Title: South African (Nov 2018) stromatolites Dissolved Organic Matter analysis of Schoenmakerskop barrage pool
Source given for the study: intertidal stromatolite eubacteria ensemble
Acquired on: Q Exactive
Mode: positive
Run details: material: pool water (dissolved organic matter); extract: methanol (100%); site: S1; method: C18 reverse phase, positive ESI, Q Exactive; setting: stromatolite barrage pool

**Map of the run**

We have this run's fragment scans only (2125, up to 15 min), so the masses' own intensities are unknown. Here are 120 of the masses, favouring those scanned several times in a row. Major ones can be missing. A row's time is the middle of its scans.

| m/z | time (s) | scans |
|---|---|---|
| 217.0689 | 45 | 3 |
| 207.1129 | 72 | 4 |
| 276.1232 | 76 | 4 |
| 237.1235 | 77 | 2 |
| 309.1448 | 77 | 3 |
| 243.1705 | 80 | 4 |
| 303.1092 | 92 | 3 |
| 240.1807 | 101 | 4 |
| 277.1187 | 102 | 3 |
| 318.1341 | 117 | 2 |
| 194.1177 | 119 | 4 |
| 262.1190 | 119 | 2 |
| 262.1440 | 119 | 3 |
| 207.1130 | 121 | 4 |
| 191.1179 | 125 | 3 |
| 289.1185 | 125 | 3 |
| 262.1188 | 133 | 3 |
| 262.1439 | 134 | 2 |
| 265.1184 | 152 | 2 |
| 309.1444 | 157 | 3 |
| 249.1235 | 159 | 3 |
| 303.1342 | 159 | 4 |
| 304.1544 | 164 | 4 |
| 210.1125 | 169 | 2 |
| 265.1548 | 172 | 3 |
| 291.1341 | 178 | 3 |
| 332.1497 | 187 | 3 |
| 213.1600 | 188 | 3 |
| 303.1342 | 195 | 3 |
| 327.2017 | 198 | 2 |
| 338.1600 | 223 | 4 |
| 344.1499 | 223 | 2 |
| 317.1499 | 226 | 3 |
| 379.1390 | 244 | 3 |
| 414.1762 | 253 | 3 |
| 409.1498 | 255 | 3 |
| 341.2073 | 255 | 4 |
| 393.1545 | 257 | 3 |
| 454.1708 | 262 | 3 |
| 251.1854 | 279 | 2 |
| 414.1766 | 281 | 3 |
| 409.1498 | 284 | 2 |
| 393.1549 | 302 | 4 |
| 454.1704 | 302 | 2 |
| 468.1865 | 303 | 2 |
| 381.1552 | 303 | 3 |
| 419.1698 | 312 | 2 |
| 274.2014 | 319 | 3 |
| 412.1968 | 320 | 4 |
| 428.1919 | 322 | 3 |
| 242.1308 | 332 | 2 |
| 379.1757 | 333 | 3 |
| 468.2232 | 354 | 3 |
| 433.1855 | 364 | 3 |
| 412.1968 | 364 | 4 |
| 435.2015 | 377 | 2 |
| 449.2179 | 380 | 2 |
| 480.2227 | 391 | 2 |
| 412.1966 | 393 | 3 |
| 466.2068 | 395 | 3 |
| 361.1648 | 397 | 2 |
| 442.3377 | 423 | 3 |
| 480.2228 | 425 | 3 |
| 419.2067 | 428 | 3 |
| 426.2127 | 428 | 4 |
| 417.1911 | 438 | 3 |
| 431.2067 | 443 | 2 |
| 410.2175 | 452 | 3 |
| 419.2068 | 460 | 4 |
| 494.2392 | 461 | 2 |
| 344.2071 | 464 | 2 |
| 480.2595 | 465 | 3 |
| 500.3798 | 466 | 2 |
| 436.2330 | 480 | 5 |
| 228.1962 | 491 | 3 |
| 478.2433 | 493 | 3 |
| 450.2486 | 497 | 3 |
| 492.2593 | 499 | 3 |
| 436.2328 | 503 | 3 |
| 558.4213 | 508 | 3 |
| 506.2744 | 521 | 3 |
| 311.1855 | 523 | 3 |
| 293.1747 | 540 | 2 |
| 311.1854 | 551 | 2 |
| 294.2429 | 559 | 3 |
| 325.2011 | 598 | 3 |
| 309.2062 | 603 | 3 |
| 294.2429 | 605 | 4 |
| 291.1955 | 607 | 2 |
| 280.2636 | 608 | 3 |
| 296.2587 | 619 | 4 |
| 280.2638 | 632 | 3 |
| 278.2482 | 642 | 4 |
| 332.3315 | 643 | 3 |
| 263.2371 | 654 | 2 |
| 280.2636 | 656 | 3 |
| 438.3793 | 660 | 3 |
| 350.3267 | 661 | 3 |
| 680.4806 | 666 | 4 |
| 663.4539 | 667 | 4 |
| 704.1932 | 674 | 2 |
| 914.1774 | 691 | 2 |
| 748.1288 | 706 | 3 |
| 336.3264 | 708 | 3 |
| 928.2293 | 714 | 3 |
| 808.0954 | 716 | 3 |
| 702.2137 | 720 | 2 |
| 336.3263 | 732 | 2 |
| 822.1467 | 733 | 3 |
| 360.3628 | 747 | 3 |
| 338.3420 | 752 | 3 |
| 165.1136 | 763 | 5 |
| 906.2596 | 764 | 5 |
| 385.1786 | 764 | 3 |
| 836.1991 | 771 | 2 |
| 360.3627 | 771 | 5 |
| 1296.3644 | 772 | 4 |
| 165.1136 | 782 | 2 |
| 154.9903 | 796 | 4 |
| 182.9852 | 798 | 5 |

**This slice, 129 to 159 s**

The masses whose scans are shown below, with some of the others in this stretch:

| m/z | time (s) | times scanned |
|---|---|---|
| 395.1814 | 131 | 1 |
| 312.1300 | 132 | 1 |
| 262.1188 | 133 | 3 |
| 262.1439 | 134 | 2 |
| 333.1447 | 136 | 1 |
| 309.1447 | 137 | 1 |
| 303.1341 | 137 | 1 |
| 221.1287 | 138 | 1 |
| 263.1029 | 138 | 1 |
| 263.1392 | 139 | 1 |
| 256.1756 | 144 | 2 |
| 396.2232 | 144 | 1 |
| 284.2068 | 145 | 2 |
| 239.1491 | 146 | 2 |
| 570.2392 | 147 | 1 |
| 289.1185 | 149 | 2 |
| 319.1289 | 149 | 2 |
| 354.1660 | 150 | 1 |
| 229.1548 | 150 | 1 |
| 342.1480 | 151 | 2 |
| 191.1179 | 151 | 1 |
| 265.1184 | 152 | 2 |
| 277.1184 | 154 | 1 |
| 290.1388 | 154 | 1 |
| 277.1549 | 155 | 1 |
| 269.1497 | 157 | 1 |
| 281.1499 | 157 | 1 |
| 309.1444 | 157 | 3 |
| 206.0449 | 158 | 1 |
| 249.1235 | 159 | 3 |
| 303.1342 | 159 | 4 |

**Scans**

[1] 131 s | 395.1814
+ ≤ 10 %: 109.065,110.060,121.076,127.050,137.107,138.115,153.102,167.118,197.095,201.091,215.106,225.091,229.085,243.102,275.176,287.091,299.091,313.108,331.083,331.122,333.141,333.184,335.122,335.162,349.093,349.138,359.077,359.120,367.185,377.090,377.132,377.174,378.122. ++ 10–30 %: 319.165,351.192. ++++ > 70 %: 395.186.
Candidate ion formulas, none certain: C19H27N2O7+ 0.53. If right, neutral C19H26N2O7, [M+H]+. Under C19H27N2O7+: peaks explained: 367.185 C18H27N2O6+, 351.192 C18H27N2O5+, 319.165 C17H23N2O4+, 313.108 C18H17O5+, 299.091 C17H15O5+, 287.091 C16H15O5+, 243.102 C15H15O3+, 229.085 C14H13O3+, 215.106 C14H15O2+, 201.091 C13H13O2+, 153.102 C8H13N2O+, 137.107 C8H13N2+, 121.076 C7H9N2+, 110.060 C6H8NO+, 109.065 C7H9O+. Losses from the precursor: CO2 to 351.192.

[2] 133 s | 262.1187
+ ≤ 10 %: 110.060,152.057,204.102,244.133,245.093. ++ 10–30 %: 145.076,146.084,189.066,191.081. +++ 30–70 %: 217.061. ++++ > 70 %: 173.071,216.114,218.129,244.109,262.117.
Likely formula C13H15N3O3 ([M+H]+, ion C13H16N3O3+).
Assigned peaks:
145.076 C9H9N2+ (loss of C4H7NO3)
146.084 C9H10N2+•
173.071 C10H9N2O+ (loss of C3H7NO2)
189.066 C10H9N2O2+ (loss of C3H7NO)
191.081 C10H11N2O2+ (loss of C3H5NO)
204.102 C12H14NO2+ (loss of CH2N2O)
216.114 C12H14N3O+ (loss of CH2O2)
217.061 C11H9N2O3+ (loss of C2H7N)
218.129 C12H16N3O+ (loss of CO2)
244.109 C13H14N3O2+ (loss of H2O)
262.117 precursor

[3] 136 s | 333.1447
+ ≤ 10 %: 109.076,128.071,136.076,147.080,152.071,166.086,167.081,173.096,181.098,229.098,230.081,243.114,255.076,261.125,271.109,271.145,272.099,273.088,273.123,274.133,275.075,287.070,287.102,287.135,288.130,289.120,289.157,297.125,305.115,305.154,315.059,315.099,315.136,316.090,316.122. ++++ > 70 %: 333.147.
Losses from the precursor: C2H6O to 287.102, C2H4O2 to 273.123. Fragments with one fitting formula: 152.071 C8H10NO2+, 136.076 C8H10NO+, 128.071 C6H10NO2+, 109.076 C6H9N2+.

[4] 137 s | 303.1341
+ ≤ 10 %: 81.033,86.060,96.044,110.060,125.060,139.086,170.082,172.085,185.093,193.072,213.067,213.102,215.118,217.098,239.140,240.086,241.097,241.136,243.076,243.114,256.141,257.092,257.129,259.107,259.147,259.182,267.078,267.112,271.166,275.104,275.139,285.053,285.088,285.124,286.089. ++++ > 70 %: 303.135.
Ion formula C16H19N2O4+; adduct and structure open. A better scan would help confirm this.

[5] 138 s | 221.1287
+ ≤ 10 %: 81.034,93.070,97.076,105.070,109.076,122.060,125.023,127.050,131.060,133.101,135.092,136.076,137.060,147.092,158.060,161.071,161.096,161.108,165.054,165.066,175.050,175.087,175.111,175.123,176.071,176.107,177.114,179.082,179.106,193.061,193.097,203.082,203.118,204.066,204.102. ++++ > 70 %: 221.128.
Ion formula probably C12H17N2O2+.
Assigned peaks:
81.034 C5H5O+ (loss of C7H12N2O)
93.070 C7H9+ (loss of C5H8N2O2)
97.076 C5H9N2+ (loss of C7H8O2)
105.070 C8H9+ (loss of C4H8N2O2)
109.076 C6H9N2+ (loss of C6H8O2)
122.060 C7H8NO+ (loss of C5H9NO)
127.050 C5H7N2O2+ (loss of C7H10)
131.060 C8H7N2+ (loss of C4H10O2)
133.101 C10H13+ (loss of C2H4N2O2)
135.092 C8H11N2+ (loss of C4H6O2)
136.076 C8H10NO+ (loss of C4H7NO)
137.060 C8H9O2+ (loss of C4H8N2)
147.092 C9H11N2+ (loss of C3H6O2)
158.060 C10H8NO+
161.071 C9H9N2O+ (loss of C3H8O)
161.096 C11H13O+ (loss of CH4N2O)
161.108 C10H13N2+ (loss of C2H4O2)
165.066 C8H9N2O2+ (loss of C4H8)
175.087 C10H11N2O+ (loss of C2H6O)
175.123 C11H15N2+ (loss of CH2O2)
176.071 C10H10NO2+ (loss of C2H7N)
176.107 C11H14NO+ (loss of CH3NO)
179.082 C9H11N2O2+ (loss of C3H6)
179.106 C11H15O2+ (loss of CH2N2)
193.097 C10H13N2O2+ (loss of C2H4)
203.118 C12H15N2O+ (loss of H2O)
204.102 C12H14NO2+ (loss of NH3)
221.128 precursor

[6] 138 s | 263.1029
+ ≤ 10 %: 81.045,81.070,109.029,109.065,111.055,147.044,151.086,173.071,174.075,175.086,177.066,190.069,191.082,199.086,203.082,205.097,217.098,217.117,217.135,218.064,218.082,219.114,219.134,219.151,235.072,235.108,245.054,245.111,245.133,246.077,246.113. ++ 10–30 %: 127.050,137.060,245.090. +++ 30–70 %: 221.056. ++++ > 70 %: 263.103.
Likely formula C13H14N2O4 ([M+H]+, ion C13H15N2O4+).
Assigned peaks:
81.045 C4H5N2+ (loss of C9H10O4)
81.070 C6H9+ (loss of C7H6N2O4)
109.029 C6H5O2+ (loss of C7H10N2O2)
109.065 C7H9O+ (loss of C6H6N2O3)
111.055 C5H7N2O+ (loss of C8H8O3)
127.050 C5H7N2O2+ (loss of C8H8O2)
137.060 C8H9O2+ (loss of C5H6N2O2)
147.044 C9H7O2+ (loss of C4H8N2O2)
173.071 C10H9N2O+ (loss of C3H6O3)
175.086 C10H11N2O+ (loss of C3H4O3)
177.066 C9H9N2O2+ (loss of C4H6O2)
191.082 C10H11N2O2+ (loss of C3H4O2)
199.086 C12H11N2O+ (loss of CH2O2 + H2O)
203.082 C11H11N2O2+ (loss of C2H4O2)
205.097 C11H13N2O2+ (loss of C2H2O2)
217.098 C12H13N2O2+ (loss of CH2O2)
218.082 C12H12NO3+ (loss of CH3NO)
219.114 C12H15N2O2+ (loss of CO2)
221.056 C10H9N2O4+ (loss of C3H6)
235.072 C11H11N2O4+ (loss of C2H4)
235.108 C12H15N2O3+ (loss of CO)
263.103 precursor

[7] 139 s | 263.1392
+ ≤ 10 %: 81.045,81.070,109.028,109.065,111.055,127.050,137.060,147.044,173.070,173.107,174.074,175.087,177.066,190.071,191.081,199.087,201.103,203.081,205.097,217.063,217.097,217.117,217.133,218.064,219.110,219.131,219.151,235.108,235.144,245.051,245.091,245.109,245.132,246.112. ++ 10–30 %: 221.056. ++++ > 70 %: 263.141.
Ion formula probably C14H19N2O3+. A better scan would help confirm this.

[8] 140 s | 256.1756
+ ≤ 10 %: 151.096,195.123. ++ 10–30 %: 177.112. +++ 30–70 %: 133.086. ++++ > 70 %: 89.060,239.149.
C10H22O6, seen as [M+NH4]+; assigned to pentaethylene glycol, OCCOCCOCCOCCOCCO.
Assigned peaks:
89.060 C4H9O2+
133.086 C6H13O3+
151.096 C6H15O4+ (loss of C4H11NO2)
177.112 C8H17O4+
195.123 C8H19O5+ (loss of C2H7NO)
239.149 C10H23O6+ (loss of NH3)
Possible structures for C10H22O6 [M+NH4]+ (probability):
pentaethylene glycol, OCCOCCOCCOCCOCCO: 0.91
other: 0.09

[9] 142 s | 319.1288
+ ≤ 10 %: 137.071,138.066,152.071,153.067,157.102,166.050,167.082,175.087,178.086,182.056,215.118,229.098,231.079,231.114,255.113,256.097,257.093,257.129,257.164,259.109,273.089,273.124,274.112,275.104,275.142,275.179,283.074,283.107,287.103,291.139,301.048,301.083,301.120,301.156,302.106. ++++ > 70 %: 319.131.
Ion formula C16H19N2O5+; adduct and structure open.

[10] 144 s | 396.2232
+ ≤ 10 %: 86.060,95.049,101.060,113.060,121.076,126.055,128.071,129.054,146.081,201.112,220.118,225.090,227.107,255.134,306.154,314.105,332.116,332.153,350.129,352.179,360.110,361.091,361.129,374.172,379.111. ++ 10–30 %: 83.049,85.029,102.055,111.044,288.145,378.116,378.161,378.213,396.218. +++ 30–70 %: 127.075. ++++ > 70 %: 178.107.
Candidate ion formulas, none certain: C17H34NO9+ 0.87. Under C17H34NO9+: assigned ions: 378.213 C17H32NO8+, 220.118 C9H18NO5+, 201.112 C10H17O4+, 178.107 C7H16NO4+, 146.081 C6H12NO3+, 129.054 C6H9O3+, 128.071 C6H10NO2+, 127.075 C7H11O2+, 126.055 C6H8NO2+, 113.060 C6H9O2+, 111.044 C6H7O2+, 102.055 C4H8NO2+, 101.060 C5H9O2+, 95.049 C6H7O+, 86.060 C4H8NO+, 85.029 C4H5O2+, 83.049 C5H7O+. Losses from the precursor: H2O to 378.213.

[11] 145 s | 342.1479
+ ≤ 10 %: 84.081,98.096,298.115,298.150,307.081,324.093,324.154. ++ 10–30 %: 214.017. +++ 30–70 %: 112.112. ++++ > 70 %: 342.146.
C15H23N3O4S, seen as [M+H]+; assigned to Sulpiride, CCN1CCCC1CNC(=O)c1cc(S(N)(=O)=O)ccc1OC. Class: Benzene and substituted derivatives.
Assigned peaks:
84.081 C5H10N+
98.096 C6H12N+
112.112 C7H14N+
214.017 C8H8NO4S+ (loss of C7H16N2)
342.146 precursor
Possible structures for C15H23N3O4S [M+H]+ (probability):
Sulpiride, CCN1CCCC1CNC(=O)c1cc(S(N)(=O)=O)ccc1OC: 0.93
other: 0.07

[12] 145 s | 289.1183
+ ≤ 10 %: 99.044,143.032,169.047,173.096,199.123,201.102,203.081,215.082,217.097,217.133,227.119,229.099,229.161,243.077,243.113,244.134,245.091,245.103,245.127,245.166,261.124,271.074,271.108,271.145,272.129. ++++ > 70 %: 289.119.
Likely formula C15H16N2O4 ([M+H]+, ion C15H17N2O4+).

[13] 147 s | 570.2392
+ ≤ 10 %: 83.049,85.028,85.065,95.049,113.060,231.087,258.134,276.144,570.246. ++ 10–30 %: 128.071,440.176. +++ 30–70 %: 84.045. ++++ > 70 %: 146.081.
Ion formula probably C23H40NO15+.
Assigned peaks:
83.049 C5H7O+
84.045 C4H6NO+
95.049 C6H7O+
113.060 C6H9O2+
128.071 C6H10NO2+
146.081 C6H12NO3+
258.134 C12H20NO5+
276.144 C12H22NO6+
440.176 C17H30NO12+ (loss of C6H10O3)
570.246 precursor

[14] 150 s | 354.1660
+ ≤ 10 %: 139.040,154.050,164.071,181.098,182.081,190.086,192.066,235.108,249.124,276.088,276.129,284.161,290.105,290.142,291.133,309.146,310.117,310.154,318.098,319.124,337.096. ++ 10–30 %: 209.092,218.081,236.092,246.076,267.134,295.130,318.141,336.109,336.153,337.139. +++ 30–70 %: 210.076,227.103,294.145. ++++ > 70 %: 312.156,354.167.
Ion formula C16H24N3O6+; adduct and structure open.
Assigned peaks:
139.040 C7H7O3+
154.050 C7H8NO3+
164.071 C9H10NO2+ (loss of C7H14N2O4)
181.098 C9H13N2O2+ (loss of C7H11NO4)
182.081 C9H12NO3+ (loss of C7H12N2O3)
190.086 C11H12NO2+ (loss of C5H12N2O4)
192.066 C10H10NO3+ (loss of C6H14N2O3)
209.092 C10H13N2O3+ (loss of C6H11NO3)
210.076 C10H12NO4+ (loss of C6H12N2O2)
218.081 C12H12NO3+ (loss of C4H12N2O3)
227.103 C10H15N2O4+ (loss of C6H9NO2)
235.108 C12H15N2O3+ (loss of C4H9NO3)
236.092 C12H14NO4+ (loss of C4H10N2O2)
246.076 C13H12NO4+
249.124 C13H17N2O3+ (loss of C3H7NO3)
267.134 C13H19N2O4+ (loss of C3H5NO2)
284.161 C13H22N3O4+ (loss of C3H2O2)
294.145 C14H20N3O4+ (loss of C2H4O2)
295.130 C14H19N2O5+ (loss of C2H5NO)
309.146 C15H21N2O5+ (loss of CH3NO)
312.156 C14H22N3O5+ (loss of C2H2O)
337.139 C16H21N2O6+ (loss of NH3)
354.167 precursor

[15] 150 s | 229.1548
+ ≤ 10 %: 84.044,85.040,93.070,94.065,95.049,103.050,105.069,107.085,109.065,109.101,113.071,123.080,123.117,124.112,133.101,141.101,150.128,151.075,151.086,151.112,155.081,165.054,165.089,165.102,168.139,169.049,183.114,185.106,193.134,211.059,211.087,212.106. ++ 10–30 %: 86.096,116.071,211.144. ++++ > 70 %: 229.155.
Likely formula C11H20N2O3 ([M+H]+, ion C11H21N2O3+). Class: Carboxylic acids and derivatives.
Assigned peaks:
84.044 C4H6NO+ (loss of C7H15NO2)
85.040 C3H5N2O+ (loss of C8H16O2)
86.096 C5H12N+ (loss of C6H9NO3)
93.070 C7H9+ (loss of C4H12N2O3)
94.065 C6H8N+ (loss of C5H13NO3)
95.049 C6H7O+ (loss of C5H14N2O2)
103.050 C3H7N2O2+ (loss of C8H14O)
107.085 C8H11+ (loss of C3H10N2O3)
109.065 C7H9O+ (loss of C4H12N2O2)
109.101 C8H13+ (loss of C3H8N2O3)
113.071 C5H9N2O+ (loss of C6H12O2)
116.071 C5H10NO2+ (loss of C6H11NO)
123.080 C8H11O+ (loss of C3H10N2O2)
123.117 C9H15+ (loss of C2H6N2O3)
124.112 C8H14N+ (loss of C3H7NO3)
133.101 C10H13+
141.101 C7H13N2O+ (loss of C4H8O2)
150.128 C10H16N+ (loss of CH5NO3)
151.075 C9H11O2+
151.086 C8H11N2O+
151.112 C10H15O+ (loss of CH6N2O2)
155.081 C7H11N2O2+ (loss of C4H10O)
165.102 C9H13N2O+
168.139 C10H18NO+ (loss of CH3NO2)
183.114 C9H15N2O2+ (loss of C2H6O)
193.134 C11H17N2O+ (loss of 2 H2O)
211.144 C11H19N2O2+ (loss of H2O)
229.155 precursor

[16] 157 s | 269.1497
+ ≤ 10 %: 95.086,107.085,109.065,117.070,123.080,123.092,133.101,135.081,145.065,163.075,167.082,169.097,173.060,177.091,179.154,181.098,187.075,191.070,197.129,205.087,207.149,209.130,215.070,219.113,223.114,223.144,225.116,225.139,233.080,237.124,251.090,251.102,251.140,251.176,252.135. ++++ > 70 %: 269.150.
Likely formula C13H20N2O4 ([M+H]+, ion C13H21N2O4+).
Assigned peaks:
95.086 C7H11+ (loss of C6H10N2O4)
107.085 C8H11+ (loss of C5H10N2O4)
109.065 C7H9O+ (loss of C6H12N2O3)
117.070 C9H9+ (loss of C4H12N2O4)
123.080 C8H11O+ (loss of C5H10N2O3)
123.092 C7H11N2+ (loss of C6H10O4)
133.101 C10H13+ (loss of C3H8N2O4)
135.081 C9H11O+ (loss of C4H10N2O3)
145.065 C10H9O+
163.075 C10H11O2+ (loss of C3H10N2O2)
167.082 C8H11N2O2+ (loss of C5H10O2)
169.097 C8H13N2O2+ (loss of C5H8O2)
173.060 C11H9O2+
177.091 C11H13O2+ (loss of C2H8N2O2)
179.154 C11H19N2+ (loss of C2H2O4)
187.075 C12H11O2+
191.070 C11H11O3+
197.129 C10H17N2O2+ (loss of C3H4O2)
207.149 C12H19N2O+ (loss of CH2O3)
219.113 C12H15N2O2+
223.144 C12H19N2O2+ (loss of CH2O2)
237.124 C12H17N2O3+ (loss of CH4O)
251.140 C13H19N2O3+ (loss of H2O)
269.150 precursor

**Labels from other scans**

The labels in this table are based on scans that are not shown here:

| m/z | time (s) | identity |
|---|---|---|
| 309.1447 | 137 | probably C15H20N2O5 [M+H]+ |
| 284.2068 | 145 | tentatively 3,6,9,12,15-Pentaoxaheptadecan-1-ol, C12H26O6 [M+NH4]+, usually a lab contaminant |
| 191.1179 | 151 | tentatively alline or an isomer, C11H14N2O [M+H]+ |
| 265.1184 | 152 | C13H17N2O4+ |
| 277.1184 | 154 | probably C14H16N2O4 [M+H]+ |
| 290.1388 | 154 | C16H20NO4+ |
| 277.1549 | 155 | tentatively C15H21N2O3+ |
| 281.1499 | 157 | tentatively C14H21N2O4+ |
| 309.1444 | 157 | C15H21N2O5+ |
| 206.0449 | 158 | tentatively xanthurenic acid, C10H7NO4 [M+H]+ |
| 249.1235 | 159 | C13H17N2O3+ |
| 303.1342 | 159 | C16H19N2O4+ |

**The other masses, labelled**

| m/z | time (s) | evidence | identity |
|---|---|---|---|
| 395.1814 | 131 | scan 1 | unknown |
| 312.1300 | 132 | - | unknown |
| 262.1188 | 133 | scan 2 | probably C13H15N3O3 [M+H]+ |
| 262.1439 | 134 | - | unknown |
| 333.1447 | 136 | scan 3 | unknown |
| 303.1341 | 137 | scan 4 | probably C16H19N2O4+ |
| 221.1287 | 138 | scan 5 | tentatively C12H17N2O2+ |
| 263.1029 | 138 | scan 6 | probably C13H14N2O4 [M+H]+ |
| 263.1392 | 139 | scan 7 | tentatively C14H19N2O3+ |
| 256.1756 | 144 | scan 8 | pentaethylene glycol, C10H22O6 [M+NH4]+, usually a lab contaminant |
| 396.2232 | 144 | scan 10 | unknown |
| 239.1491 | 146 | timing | probably [M+H]+ of the molecule that gives 256.1756 (pentaethylene glycol), usually a lab contaminant |
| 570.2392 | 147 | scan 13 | tentatively C23H40NO15+ |
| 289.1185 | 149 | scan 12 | probably C15H16N2O4 [M+H]+ |
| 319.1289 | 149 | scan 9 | probably C16H19N2O5+ |
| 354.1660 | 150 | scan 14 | C16H24N3O6+ |
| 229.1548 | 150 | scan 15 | probably C11H20N2O3 [M+H]+ |
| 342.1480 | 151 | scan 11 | Sulpiride, C15H23N3O4S [M+H]+ |
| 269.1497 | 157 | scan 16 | probably C13H20N2O4 [M+H]+ |

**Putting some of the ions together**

- At 144 s, 2 masses probably come from one molecule, pentaethylene glycol (C10H22O6), usually a lab contaminant: 256.1756 [M+NH4]+ and 239.1491 [M+H]+.